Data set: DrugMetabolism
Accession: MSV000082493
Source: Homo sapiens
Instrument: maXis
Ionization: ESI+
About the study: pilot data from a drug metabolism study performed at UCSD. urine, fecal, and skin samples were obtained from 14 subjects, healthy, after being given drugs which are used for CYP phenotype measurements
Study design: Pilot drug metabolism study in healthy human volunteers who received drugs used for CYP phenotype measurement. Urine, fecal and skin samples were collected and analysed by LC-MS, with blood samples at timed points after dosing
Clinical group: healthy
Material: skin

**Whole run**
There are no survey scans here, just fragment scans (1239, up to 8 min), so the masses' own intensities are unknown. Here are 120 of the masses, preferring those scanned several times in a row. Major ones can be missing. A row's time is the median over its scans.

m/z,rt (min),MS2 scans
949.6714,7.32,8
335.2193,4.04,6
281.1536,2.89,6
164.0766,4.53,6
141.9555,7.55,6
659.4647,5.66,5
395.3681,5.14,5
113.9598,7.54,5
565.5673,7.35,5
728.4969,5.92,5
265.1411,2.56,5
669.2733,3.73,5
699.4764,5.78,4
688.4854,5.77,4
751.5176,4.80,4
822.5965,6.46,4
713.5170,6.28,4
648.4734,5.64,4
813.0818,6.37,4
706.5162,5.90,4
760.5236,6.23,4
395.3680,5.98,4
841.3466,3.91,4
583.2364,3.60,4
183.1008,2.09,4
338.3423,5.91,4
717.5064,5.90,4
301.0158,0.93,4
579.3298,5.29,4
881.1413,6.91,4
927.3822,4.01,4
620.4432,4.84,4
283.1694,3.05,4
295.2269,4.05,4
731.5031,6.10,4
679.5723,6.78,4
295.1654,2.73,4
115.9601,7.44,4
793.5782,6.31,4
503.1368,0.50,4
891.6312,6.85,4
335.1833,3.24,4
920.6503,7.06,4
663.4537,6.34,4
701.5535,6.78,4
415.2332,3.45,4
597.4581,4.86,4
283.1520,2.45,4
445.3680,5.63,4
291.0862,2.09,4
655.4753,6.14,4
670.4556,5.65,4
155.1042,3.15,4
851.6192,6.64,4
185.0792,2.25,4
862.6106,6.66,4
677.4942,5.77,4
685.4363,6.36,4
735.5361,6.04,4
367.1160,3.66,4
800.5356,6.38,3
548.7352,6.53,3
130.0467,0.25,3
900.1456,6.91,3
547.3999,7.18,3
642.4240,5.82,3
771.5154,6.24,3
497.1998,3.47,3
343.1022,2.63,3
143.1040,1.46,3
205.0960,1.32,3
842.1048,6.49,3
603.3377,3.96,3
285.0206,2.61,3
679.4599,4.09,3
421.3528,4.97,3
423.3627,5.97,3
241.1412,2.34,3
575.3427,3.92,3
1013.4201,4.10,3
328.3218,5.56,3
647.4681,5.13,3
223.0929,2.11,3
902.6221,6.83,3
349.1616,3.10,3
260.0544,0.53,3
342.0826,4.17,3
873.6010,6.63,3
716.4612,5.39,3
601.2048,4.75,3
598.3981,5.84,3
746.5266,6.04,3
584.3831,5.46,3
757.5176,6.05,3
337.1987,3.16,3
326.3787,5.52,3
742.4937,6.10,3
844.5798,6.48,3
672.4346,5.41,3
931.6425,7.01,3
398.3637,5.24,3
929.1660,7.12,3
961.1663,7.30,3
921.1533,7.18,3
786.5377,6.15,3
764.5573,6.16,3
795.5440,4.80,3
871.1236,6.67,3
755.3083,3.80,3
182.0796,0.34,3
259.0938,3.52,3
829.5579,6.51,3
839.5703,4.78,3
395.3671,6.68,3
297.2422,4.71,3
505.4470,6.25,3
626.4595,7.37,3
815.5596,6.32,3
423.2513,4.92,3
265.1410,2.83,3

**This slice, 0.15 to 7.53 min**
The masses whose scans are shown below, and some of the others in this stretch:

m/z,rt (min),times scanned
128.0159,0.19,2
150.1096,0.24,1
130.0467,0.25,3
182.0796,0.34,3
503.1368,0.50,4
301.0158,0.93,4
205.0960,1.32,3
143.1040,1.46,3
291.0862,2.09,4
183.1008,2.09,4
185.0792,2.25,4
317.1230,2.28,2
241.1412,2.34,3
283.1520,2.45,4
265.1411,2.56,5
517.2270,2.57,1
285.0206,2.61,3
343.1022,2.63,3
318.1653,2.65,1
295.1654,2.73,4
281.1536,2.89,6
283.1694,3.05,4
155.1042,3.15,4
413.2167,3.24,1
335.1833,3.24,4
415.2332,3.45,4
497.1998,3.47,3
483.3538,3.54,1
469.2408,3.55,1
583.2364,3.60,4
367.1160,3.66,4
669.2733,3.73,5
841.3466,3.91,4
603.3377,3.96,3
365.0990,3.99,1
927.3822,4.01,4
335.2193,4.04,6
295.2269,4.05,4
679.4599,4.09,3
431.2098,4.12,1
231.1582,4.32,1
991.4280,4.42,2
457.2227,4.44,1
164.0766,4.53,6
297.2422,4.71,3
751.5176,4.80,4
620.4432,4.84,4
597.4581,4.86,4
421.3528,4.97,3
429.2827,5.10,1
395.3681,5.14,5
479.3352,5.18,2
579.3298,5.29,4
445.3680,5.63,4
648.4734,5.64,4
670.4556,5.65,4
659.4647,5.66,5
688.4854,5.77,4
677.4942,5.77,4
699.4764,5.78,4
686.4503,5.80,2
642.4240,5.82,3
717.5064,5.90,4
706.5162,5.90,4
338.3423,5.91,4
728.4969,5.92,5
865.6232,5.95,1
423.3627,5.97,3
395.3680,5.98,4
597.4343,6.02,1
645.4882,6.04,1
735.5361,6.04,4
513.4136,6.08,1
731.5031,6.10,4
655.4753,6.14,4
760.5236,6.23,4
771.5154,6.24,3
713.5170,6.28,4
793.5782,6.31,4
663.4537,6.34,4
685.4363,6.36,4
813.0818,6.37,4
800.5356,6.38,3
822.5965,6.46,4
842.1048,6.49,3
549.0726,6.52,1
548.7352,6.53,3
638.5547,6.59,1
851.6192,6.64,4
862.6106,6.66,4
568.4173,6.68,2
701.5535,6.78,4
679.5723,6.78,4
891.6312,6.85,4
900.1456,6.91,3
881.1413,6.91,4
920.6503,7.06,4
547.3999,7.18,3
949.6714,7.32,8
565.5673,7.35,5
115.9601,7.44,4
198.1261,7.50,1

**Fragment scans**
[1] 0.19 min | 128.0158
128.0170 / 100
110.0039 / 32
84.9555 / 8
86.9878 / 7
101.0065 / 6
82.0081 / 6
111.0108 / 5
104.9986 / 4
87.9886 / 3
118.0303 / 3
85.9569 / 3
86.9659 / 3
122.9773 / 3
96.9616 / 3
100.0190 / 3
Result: Ion C5H6NOS+, likely [M+H]+ of C5H5NOS; structure open.
Peaks:
  m/z 128.0170 precursor
  m/z 110.0039 C5H4NS+
  m/z 101.0065 C4H5OS+
  m/z 86.9878 C3H3OS+

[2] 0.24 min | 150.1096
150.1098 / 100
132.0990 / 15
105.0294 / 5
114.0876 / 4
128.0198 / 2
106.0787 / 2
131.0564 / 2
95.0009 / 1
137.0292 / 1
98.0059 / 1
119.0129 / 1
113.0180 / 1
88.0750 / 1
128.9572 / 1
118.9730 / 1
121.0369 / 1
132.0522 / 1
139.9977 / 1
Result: Precursor loses H2O to 132.0990, 2 H2O to 114.0876. No formula scored well. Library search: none.

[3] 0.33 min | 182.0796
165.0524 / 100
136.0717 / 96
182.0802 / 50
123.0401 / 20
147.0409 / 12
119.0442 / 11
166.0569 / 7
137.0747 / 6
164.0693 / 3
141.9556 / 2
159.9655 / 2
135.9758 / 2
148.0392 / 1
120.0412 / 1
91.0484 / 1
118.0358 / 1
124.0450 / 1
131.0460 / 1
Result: Tyrosine, C9H11NO3, [M+H]+, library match (level 2). SMILES NC(Cc1ccc(O)cc1)C(=O)O.
Peaks:
  m/z 182.0802 precursor
  m/z 165.0524 C9H9O3+

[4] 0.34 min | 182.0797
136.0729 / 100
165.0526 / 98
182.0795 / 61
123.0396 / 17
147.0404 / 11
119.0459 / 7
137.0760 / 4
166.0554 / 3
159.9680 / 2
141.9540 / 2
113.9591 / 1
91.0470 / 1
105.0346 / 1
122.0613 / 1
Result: [M+H]+ of Tyrosine (C9H11NO3); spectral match. NC(Cc1ccc(O)cc1)C(=O)O.
Peaks:
  m/z 182.0795 precursor
  m/z 165.0526 C9H9O3+

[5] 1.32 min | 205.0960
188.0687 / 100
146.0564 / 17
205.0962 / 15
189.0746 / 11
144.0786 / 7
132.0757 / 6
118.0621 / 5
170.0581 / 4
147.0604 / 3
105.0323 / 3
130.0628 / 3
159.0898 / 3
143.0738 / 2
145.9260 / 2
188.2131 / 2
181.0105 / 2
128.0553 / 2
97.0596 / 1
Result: Putatively Tryptophan (C11H12N2O2, [M+H]+): NC(Cc1c[nH]c2ccccc12)C(=O)O Alternative with the same formula: O=C(O)CNCc1c[nH]c2ccccc12.
Peaks:
  m/z 205.0962 precursor
  m/z 188.0687 C11H10NO2+
  m/z 170.0581 C11H8NO+
  m/z 159.0898 C10H11N2+
  m/z 144.0786 C10H10N+

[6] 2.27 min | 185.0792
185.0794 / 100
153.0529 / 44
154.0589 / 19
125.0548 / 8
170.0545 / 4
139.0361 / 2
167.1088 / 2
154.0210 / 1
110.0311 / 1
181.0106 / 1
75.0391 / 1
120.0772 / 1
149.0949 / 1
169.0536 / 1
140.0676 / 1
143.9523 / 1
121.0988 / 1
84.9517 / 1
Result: 3,4,5-Trimethoxyphenol, C9H12O4, [M+H]+, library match (level 2). SMILES COc1cc(O)cc(OC)c1OC.
Peaks:
  m/z 185.0794 precursor
  m/z 153.0529 C8H9O3+

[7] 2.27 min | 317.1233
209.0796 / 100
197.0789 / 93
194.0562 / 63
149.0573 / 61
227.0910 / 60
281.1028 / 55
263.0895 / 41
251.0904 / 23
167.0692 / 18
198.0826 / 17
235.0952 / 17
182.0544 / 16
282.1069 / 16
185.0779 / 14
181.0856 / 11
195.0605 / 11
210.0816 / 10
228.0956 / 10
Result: The ion is C14H21O8+. Possibly formed in the source.
Peaks:
  m/z 281.1028 C14H17O6+
  m/z 263.0895 C14H15O5+
  m/z 251.0904 C13H15O5+
  m/z 235.0952 C13H15O4+
  m/z 227.0910 C11H15O5+
  m/z 209.0796 C11H13O4+
  m/z 197.0789 C10H13O4+
  m/z 181.0856 C10H13O3+
  m/z 167.0692 C9H11O3+

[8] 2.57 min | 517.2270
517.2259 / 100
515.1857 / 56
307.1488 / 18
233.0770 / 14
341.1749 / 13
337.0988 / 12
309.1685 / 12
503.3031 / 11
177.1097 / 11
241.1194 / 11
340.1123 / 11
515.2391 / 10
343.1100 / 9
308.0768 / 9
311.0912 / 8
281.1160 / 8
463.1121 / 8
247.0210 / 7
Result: Ion formula probably C22H38NaO12+. This ion alone may not settle the call.
Peaks:
  m/z 517.2259 precursor
  m/z 341.1749 C21H25O4+
  m/z 311.0912 C9H20NaO10+
  m/z 307.1488 C15H24NaO5+
  m/z 233.0770 C11H14NaO4+
  m/z 177.1097 C8H17O4+

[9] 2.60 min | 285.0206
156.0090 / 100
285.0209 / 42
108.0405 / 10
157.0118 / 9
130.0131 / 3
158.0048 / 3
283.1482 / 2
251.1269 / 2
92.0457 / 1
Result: Best structure, with high confidence: Sulfachloropyridazine, Nc1ccc(S(=O)(=O)Nc2ccc(Cl)nn2)cc1 (C10H9ClN4O2S, [M+H]+).
Possible structures for C10H9ClN4O2S [M+H]+ (probability):
  Sulfachloropyridazine, Nc1ccc(S(=O)(=O)Nc2ccc(Cl)nn2)cc1, p=90%
  Sulfaclozine, Nc1ccc(S(=O)(=O)Nc2cncc(Cl)n2)cc1, p=4%
  none of these, p=6%

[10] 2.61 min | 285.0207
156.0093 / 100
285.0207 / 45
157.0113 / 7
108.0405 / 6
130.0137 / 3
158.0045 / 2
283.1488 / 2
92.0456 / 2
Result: Best structure, with high confidence: Sulfachloropyridazine, Nc1ccc(S(=O)(=O)Nc2ccc(Cl)nn2)cc1 (C10H9ClN4O2S, [M+H]+). Class: Benzene and substituted derivatives.
Possible structures for C10H9ClN4O2S [M+H]+ (probability):
  Sulfachloropyridazine, Nc1ccc(S(=O)(=O)Nc2ccc(Cl)nn2)cc1, p=90%
  Sulfaclozine, Nc1ccc(S(=O)(=O)Nc2cncc(Cl)n2)cc1, p=4%
  none of these, p=6%

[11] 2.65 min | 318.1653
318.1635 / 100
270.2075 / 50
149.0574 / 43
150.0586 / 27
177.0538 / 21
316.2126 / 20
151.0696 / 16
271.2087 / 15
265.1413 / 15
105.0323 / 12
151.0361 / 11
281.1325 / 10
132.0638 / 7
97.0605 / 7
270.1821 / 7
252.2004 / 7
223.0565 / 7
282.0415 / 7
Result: By mass alone: 132.0638 C5H10NO3+. No formula scored well. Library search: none.

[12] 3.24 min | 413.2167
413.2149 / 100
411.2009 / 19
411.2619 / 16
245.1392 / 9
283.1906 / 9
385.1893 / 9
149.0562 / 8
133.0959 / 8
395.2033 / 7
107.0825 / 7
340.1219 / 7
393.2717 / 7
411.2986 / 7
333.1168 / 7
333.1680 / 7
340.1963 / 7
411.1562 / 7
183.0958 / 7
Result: Ion formula probably C19H34NaO8+. This ion alone may not settle the call.

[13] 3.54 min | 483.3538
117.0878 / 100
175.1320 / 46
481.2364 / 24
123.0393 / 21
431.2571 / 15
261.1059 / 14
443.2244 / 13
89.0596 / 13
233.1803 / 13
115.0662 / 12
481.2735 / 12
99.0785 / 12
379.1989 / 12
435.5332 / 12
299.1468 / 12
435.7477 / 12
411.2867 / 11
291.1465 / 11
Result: Ion formula probably C24H51O9+. Much of the strong signal is not assigned to this ion.

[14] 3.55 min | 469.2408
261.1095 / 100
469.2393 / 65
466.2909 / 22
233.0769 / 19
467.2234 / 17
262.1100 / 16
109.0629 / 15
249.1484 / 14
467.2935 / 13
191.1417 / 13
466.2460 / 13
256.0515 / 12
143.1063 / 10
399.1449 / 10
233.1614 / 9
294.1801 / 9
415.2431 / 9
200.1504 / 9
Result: Ion formula probably C24H37O9+. Possibly formed in the source.
Peaks:
  m/z 469.2393 precursor
  m/z 261.1095 C15H17O4+
  m/z 249.1484 C15H21O3+
  m/z 191.1417 C13H19O+
  m/z 143.1063 C8H15O2+
  m/z 109.0629 C7H9O+

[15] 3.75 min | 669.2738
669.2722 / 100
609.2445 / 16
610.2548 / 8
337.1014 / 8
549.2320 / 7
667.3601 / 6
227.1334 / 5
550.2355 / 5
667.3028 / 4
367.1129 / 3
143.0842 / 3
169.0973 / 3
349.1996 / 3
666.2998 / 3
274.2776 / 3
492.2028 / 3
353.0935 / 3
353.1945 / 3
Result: Level 4: C36H39F3N2O7 | [M+H]+.
Peaks:
  m/z 669.2722 precursor
  m/z 610.2548 C34H38F2NO7+
  m/z 143.0842 C11H11+

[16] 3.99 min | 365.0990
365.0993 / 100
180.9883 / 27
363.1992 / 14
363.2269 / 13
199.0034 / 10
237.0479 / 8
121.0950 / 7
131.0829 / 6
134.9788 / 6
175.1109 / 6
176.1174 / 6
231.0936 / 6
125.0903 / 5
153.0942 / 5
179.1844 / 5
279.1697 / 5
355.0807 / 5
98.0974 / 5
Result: By mass alone: 121.0950 C4H13N2O2+, 98.0974 C6H12N+. No formula scored well. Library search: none.

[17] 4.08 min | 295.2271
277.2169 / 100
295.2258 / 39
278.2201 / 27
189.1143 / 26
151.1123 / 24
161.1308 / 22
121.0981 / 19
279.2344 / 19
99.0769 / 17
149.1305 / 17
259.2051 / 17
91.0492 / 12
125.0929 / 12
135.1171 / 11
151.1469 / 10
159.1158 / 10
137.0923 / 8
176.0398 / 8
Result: The ion is C18H31O3+.
Peaks:
  m/z 295.2258 precursor
  m/z 277.2169 C18H29O2+
  m/z 259.2051 C18H27O+
  m/z 161.1308 C12H17+
  m/z 159.1158 C12H15+
  m/z 151.1469 C11H19+
  m/z 151.1123 C10H15O+
  m/z 149.1305 C11H17+
  m/z 135.1171 C10H15+

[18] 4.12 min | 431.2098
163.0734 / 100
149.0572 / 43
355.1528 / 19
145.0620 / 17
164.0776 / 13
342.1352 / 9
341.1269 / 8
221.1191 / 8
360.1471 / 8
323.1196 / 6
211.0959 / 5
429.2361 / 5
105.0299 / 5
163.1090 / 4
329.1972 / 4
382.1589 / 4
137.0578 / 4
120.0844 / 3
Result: Ion formula probably C24H31O7+. This scan alone may not settle the call.
Peaks:
  m/z 355.1528 C21H23O5+
  m/z 211.0959 C11H15O4+
  m/z 163.0734 C10H11O2+

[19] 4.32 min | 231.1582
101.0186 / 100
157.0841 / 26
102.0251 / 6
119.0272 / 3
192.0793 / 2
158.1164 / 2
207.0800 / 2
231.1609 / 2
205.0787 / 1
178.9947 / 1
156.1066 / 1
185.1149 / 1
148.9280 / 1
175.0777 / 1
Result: The ion is C12H23O4+. This scan alone may not settle the call. Much of the strong signal is not assigned to this ion.

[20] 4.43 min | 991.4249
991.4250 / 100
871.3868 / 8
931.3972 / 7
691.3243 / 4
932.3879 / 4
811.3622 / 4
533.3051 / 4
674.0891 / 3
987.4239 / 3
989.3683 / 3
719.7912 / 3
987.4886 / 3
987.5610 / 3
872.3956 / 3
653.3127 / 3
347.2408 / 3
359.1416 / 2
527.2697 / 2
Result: Precursor loses C2H4O2 to 931.3972, C6H12O6 to 811.3622. No formula scored well. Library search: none.

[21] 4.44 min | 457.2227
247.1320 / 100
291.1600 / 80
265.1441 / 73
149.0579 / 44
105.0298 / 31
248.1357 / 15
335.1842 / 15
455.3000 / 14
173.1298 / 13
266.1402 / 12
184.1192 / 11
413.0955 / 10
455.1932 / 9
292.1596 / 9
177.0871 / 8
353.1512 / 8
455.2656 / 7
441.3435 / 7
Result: Ion formula probably C26H33O7+.
Peaks:
  m/z 353.1512 C25H21O2+
  m/z 335.1842 C19H27O5+
  m/z 291.1600 C17H23O4+
  m/z 265.1441 C15H21O4+
  m/z 247.1320 C15H19O3+
  m/z 149.0579 C9H9O2+

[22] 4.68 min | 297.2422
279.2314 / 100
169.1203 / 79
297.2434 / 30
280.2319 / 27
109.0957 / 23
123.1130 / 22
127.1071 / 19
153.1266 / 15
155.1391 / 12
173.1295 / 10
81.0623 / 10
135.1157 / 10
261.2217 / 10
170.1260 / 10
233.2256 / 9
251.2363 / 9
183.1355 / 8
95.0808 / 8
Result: The ion is C18H33O3+.
Peaks:
  m/z 297.2434 precursor
  m/z 279.2314 C18H31O2+
  m/z 261.2217 C18H29O+
  m/z 251.2363 C17H31O+
  m/z 233.2256 C17H29+
  m/z 183.1355 C11H19O2+
  m/z 169.1203 C10H17O2+
  m/z 153.1266 C10H17O+
  m/z 135.1157 C10H15+

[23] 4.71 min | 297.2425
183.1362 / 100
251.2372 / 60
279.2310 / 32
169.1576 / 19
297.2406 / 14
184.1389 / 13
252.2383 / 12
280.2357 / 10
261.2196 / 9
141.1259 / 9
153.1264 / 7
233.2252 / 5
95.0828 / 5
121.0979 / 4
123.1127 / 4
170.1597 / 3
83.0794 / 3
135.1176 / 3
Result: The ion is C18H33O3+.
Peaks:
  m/z 297.2406 precursor
  m/z 279.2310 C18H31O2+
  m/z 261.2196 C18H29O+
  m/z 251.2372 C17H31O+
  m/z 233.2252 C17H29+
  m/z 183.1362 C11H19O2+
  m/z 169.1576 C11H21O+
  m/z 153.1264 C10H17O+
  m/z 141.1259 C9H17O+

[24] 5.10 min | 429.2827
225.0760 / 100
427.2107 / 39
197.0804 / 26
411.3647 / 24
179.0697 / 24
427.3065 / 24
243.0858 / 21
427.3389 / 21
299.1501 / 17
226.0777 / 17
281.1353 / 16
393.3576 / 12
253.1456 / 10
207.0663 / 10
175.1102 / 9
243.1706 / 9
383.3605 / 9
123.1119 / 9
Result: Ion C23H41O7+, likely [M+H]+ of C23H40O7; structure open. This scan alone may not settle the call.
Peaks:
  m/z 299.1501 C15H23O6+
  m/z 243.0858 C11H15O6+
  m/z 225.0760 C11H13O5+
  m/z 207.0663 C11H11O4+
  m/z 197.0804 C10H13O4+
  m/z 179.0697 C10H11O3+
  m/z 175.1102 C12H15O+

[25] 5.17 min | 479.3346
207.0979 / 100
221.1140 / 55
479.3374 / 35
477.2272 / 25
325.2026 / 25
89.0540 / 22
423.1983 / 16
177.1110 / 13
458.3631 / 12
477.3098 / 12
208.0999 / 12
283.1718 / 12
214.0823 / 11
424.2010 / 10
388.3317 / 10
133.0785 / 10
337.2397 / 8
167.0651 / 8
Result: Ion C26H48NaO6+, likely [M+Na]+ of C26H48O6; structure open. This scan alone may not settle the call.
Peaks:
  m/z 479.3374 precursor
  m/z 325.2026 C18H29O5+
  m/z 207.0979 C10H16NaO3+

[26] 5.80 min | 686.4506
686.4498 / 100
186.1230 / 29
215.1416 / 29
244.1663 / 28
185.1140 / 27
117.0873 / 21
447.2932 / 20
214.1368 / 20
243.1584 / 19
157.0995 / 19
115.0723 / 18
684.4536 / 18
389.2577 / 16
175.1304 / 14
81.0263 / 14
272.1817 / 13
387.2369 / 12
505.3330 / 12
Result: Formula only (level 4): C36H54F3N9O, [M+H]+.

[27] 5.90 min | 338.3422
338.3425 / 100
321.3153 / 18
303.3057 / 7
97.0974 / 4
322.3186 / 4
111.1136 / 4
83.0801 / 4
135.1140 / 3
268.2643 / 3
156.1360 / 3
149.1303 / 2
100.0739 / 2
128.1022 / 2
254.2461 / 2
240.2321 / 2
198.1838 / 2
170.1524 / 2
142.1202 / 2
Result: Ion C22H44NO+, likely [M+H]+ of C22H43NO; structure open.
Peaks:
  m/z 338.3425 precursor
  m/z 321.3153 C22H41O+
  m/z 303.3057 C22H39+
  m/z 268.2643 C17H34NO+
  m/z 254.2461 C16H32NO+
  m/z 240.2321 C15H30NO+
  m/z 198.1838 C12H24NO+
  m/z 170.1524 C10H20NO+
  m/z 156.1360 C9H18NO+
  m/z 149.1303 C11H17+
  m/z 100.0739 C5H10NO+

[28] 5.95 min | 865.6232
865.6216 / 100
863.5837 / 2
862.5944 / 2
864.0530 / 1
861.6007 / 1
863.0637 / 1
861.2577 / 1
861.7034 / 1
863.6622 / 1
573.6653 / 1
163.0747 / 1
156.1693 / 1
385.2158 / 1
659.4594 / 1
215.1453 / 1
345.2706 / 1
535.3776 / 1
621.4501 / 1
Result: Ion formula probably C44H90NaO14+. This ion alone may not settle the call.

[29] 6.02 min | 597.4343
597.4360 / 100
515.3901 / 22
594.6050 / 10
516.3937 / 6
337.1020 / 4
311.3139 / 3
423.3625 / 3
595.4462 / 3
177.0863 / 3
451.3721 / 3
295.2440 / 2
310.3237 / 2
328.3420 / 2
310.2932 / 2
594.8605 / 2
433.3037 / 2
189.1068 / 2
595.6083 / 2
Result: Precursor loses C6H10O4 to 451.3721. No formula scored well. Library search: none.

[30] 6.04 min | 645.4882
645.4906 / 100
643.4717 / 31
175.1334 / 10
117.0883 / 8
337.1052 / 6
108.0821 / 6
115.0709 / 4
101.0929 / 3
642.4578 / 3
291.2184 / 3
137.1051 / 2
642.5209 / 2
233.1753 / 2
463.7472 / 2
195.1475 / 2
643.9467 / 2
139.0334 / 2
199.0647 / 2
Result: Ion formula probably C34H70NaO9+. This ion alone may not settle the call.

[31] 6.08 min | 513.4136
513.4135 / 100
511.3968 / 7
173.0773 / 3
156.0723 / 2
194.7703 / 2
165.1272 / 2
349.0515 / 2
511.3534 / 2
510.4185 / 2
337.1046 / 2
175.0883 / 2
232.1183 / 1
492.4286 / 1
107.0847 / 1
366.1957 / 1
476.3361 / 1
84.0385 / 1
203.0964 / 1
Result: Ion formula probably C28H58NaO6+. This ion alone may not settle the call.

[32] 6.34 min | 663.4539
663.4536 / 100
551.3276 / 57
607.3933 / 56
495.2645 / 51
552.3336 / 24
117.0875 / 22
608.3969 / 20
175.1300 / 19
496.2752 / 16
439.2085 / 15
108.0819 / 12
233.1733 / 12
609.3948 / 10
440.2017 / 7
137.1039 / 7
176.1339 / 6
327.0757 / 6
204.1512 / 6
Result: Tentative: Tris(2,4-di-tert-butylphenyl)phosphate (C42H63O4P, [M+H]+), CC(C)(C)c1ccc(OP(=O)(Oc2ccc(C(C)(C)C)cc2C(C)(C)C)Oc2ccc(C(C)(C)C)cc2C(C)(C)C)c(C(C)(C)C)c1, or a close isomer.
Peaks:
  m/z 663.4536 precursor
  m/z 607.3933 C38H56O4P+
  m/z 551.3276 C34H48O4P+
  m/z 495.2645 C30H40O4P+

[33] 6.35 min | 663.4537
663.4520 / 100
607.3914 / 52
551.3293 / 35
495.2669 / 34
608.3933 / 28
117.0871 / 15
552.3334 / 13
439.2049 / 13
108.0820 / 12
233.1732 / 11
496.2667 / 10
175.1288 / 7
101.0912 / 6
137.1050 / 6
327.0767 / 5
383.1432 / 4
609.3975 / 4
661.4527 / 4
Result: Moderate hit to Tris(2,4-di-tert-butylphenyl)phosphate, CC(C)(C)c1ccc(OP(=O)(Oc2ccc(C(C)(C)C)cc2C(C)(C)C)Oc2ccc(C(C)(C)C)cc2C(C)(C)C)c(C(C)(C)C)c1; C42H63O4P as [M+H]+. The formula is firmer than the structure.
Peaks:
  m/z 663.4520 precursor
  m/z 607.3914 C38H56O4P+
  m/z 551.3293 C34H48O4P+
  m/z 495.2669 C30H40O4P+
  m/z 439.2049 C26H32O4P+

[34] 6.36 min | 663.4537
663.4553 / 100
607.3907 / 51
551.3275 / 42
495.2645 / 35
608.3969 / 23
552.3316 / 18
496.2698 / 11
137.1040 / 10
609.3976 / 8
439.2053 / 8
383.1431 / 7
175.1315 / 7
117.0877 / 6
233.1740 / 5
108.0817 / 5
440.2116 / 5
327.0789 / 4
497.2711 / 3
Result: Putatively Tris(2,4-di-tert-butylphenyl)phosphate (C42H63O4P, [M+H]+): CC(C)(C)c1ccc(OP(=O)(Oc2ccc(C(C)(C)C)cc2C(C)(C)C)Oc2ccc(C(C)(C)C)cc2C(C)(C)C)c(C(C)(C)C)c1.
Peaks:
  m/z 663.4553 precursor
  m/z 607.3907 C38H56O4P+
  m/z 551.3275 C34H48O4P+
  m/z 495.2645 C30H40O4P+
  m/z 439.2053 C26H32O4P+

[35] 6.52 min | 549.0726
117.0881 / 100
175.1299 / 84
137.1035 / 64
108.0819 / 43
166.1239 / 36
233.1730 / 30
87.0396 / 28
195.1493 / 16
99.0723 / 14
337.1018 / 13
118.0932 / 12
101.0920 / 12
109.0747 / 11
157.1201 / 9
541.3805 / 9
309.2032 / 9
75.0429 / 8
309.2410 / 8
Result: By mass alone: 108.0819 C7H10N+, 75.0429 C3H7O2+. No formula scored well. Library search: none.

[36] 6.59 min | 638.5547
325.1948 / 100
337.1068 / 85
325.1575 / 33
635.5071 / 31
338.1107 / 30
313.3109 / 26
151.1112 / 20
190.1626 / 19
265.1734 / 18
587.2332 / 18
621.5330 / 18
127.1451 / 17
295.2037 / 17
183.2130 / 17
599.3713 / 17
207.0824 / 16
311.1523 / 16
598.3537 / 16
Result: Ion formula probably C35H76NO8+. This ion alone may not settle the call.

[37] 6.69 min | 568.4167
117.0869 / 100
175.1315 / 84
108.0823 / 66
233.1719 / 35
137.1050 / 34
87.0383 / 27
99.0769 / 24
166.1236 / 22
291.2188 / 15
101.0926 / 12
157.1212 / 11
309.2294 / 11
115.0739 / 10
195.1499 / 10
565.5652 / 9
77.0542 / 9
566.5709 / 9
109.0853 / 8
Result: By mass alone: 166.1236 C10H16NO+. No formula scored well. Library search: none.

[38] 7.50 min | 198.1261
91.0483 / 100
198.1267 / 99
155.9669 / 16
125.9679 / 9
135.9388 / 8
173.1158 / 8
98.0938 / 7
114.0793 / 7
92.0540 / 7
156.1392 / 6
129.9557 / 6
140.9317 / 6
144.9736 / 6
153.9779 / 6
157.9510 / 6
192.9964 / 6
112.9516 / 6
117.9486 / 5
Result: The ion is C14H16N+. This scan alone may not settle the call. Much of the strong signal is not assigned to this ion.

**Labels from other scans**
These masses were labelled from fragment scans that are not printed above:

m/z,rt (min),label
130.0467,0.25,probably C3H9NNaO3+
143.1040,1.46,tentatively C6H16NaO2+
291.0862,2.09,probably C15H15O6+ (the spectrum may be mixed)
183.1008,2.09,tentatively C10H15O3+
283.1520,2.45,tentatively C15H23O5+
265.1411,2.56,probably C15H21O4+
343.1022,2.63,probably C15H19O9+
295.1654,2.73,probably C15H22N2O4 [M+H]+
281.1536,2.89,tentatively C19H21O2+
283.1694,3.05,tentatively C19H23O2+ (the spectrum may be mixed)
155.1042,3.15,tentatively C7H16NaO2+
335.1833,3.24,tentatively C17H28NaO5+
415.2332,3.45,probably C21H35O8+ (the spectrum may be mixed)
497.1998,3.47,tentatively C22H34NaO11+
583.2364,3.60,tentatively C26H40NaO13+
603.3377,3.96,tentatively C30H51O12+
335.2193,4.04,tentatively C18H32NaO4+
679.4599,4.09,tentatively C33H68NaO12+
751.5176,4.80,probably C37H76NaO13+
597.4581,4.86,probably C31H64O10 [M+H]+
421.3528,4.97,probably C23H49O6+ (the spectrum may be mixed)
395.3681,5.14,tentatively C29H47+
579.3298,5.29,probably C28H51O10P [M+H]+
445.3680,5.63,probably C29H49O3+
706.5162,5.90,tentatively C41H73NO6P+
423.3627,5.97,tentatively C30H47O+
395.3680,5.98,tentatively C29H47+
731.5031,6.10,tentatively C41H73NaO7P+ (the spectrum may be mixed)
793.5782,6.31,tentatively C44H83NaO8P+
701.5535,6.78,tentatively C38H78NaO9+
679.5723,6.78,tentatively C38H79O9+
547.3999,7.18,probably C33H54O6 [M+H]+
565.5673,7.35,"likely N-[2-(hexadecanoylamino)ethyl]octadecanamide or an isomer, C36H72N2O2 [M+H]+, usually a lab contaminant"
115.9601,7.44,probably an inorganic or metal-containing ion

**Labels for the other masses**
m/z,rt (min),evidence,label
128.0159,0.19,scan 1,probably C5H5NOS [M+H]+
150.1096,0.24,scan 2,not assigned
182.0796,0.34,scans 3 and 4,"putatively Tyrosine, C9H11NO3 [M+H]+"
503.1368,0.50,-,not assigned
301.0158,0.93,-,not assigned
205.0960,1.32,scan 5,"putatively Tryptophan or an isomer, C11H12N2O2 [M+H]+"
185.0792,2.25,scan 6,"putatively 3,4,5-Trimethoxyphenol, C9H12O4 [M+H]+"
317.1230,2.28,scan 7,C14H21O8+
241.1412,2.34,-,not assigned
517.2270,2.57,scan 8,tentatively C22H38NaO12+
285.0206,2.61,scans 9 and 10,"Sulfachloropyridazine, C10H9ClN4O2S [M+H]+, often an added standard"
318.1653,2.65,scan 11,not assigned
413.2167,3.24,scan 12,tentatively C19H34NaO8+
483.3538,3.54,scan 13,tentatively C24H51O9+ (the spectrum may be mixed)
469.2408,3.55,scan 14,tentatively C24H37O9+
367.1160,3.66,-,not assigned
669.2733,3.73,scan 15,probably C36H39F3N2O7 [M+H]+
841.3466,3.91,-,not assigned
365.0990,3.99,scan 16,not assigned
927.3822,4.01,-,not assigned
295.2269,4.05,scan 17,C18H31O3+
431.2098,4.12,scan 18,tentatively C24H31O7+
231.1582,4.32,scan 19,probably C12H23O4+ (the spectrum may be mixed)
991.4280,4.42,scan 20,not assigned
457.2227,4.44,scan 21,tentatively C26H33O7+
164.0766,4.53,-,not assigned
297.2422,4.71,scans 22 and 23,C18H33O3+
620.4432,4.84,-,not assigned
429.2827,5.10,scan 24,probably C23H40O7 [M+H]+
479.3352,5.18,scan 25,probably C26H48O6 [M+Na]+
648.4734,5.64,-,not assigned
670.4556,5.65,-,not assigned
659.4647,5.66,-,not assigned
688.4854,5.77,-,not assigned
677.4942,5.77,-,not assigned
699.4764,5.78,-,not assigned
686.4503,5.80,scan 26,probably C36H54F3N9O [M+H]+
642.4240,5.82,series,"probably an ethoxylated polymer, in a series 44.026 Da apart in neutral mass"
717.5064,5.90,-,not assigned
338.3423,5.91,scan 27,probably C22H43NO [M+H]+
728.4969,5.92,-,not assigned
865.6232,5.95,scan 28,tentatively C44H90NaO14+
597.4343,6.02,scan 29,not assigned
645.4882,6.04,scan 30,tentatively C34H70NaO9+
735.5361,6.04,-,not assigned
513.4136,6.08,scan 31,tentatively C28H58NaO6+
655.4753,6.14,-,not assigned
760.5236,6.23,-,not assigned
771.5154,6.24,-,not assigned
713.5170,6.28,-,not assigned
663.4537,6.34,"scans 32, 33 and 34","putatively Tris(2,4-di-tert-butylphenyl)phosphate, C42H63O4P [M+H]+, usually a lab contaminant"
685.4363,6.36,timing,"probably [M+Na]+ of the molecule that gives 663.4537 (putatively Tris(2,4-di-tert-butylphenyl)phosphate), usually a lab contaminant"
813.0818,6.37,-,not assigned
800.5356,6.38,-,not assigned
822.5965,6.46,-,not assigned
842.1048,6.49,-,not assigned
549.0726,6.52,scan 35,not assigned
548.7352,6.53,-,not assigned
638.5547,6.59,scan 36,tentatively C35H76NO8+
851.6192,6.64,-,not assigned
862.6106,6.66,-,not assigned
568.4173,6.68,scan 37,not assigned
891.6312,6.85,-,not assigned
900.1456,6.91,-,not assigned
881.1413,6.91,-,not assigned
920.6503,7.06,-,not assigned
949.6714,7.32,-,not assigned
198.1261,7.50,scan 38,probably C14H16N+ (the spectrum may be mixed)

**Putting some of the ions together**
- At 6.34 min, 2 masses probably come from one molecule, putatively Tris(2,4-di-tert-butylphenyl)phosphate (C42H63O4P), usually a lab contaminant: 663.4537 [M+H]+ and 685.4363 [M+Na]+.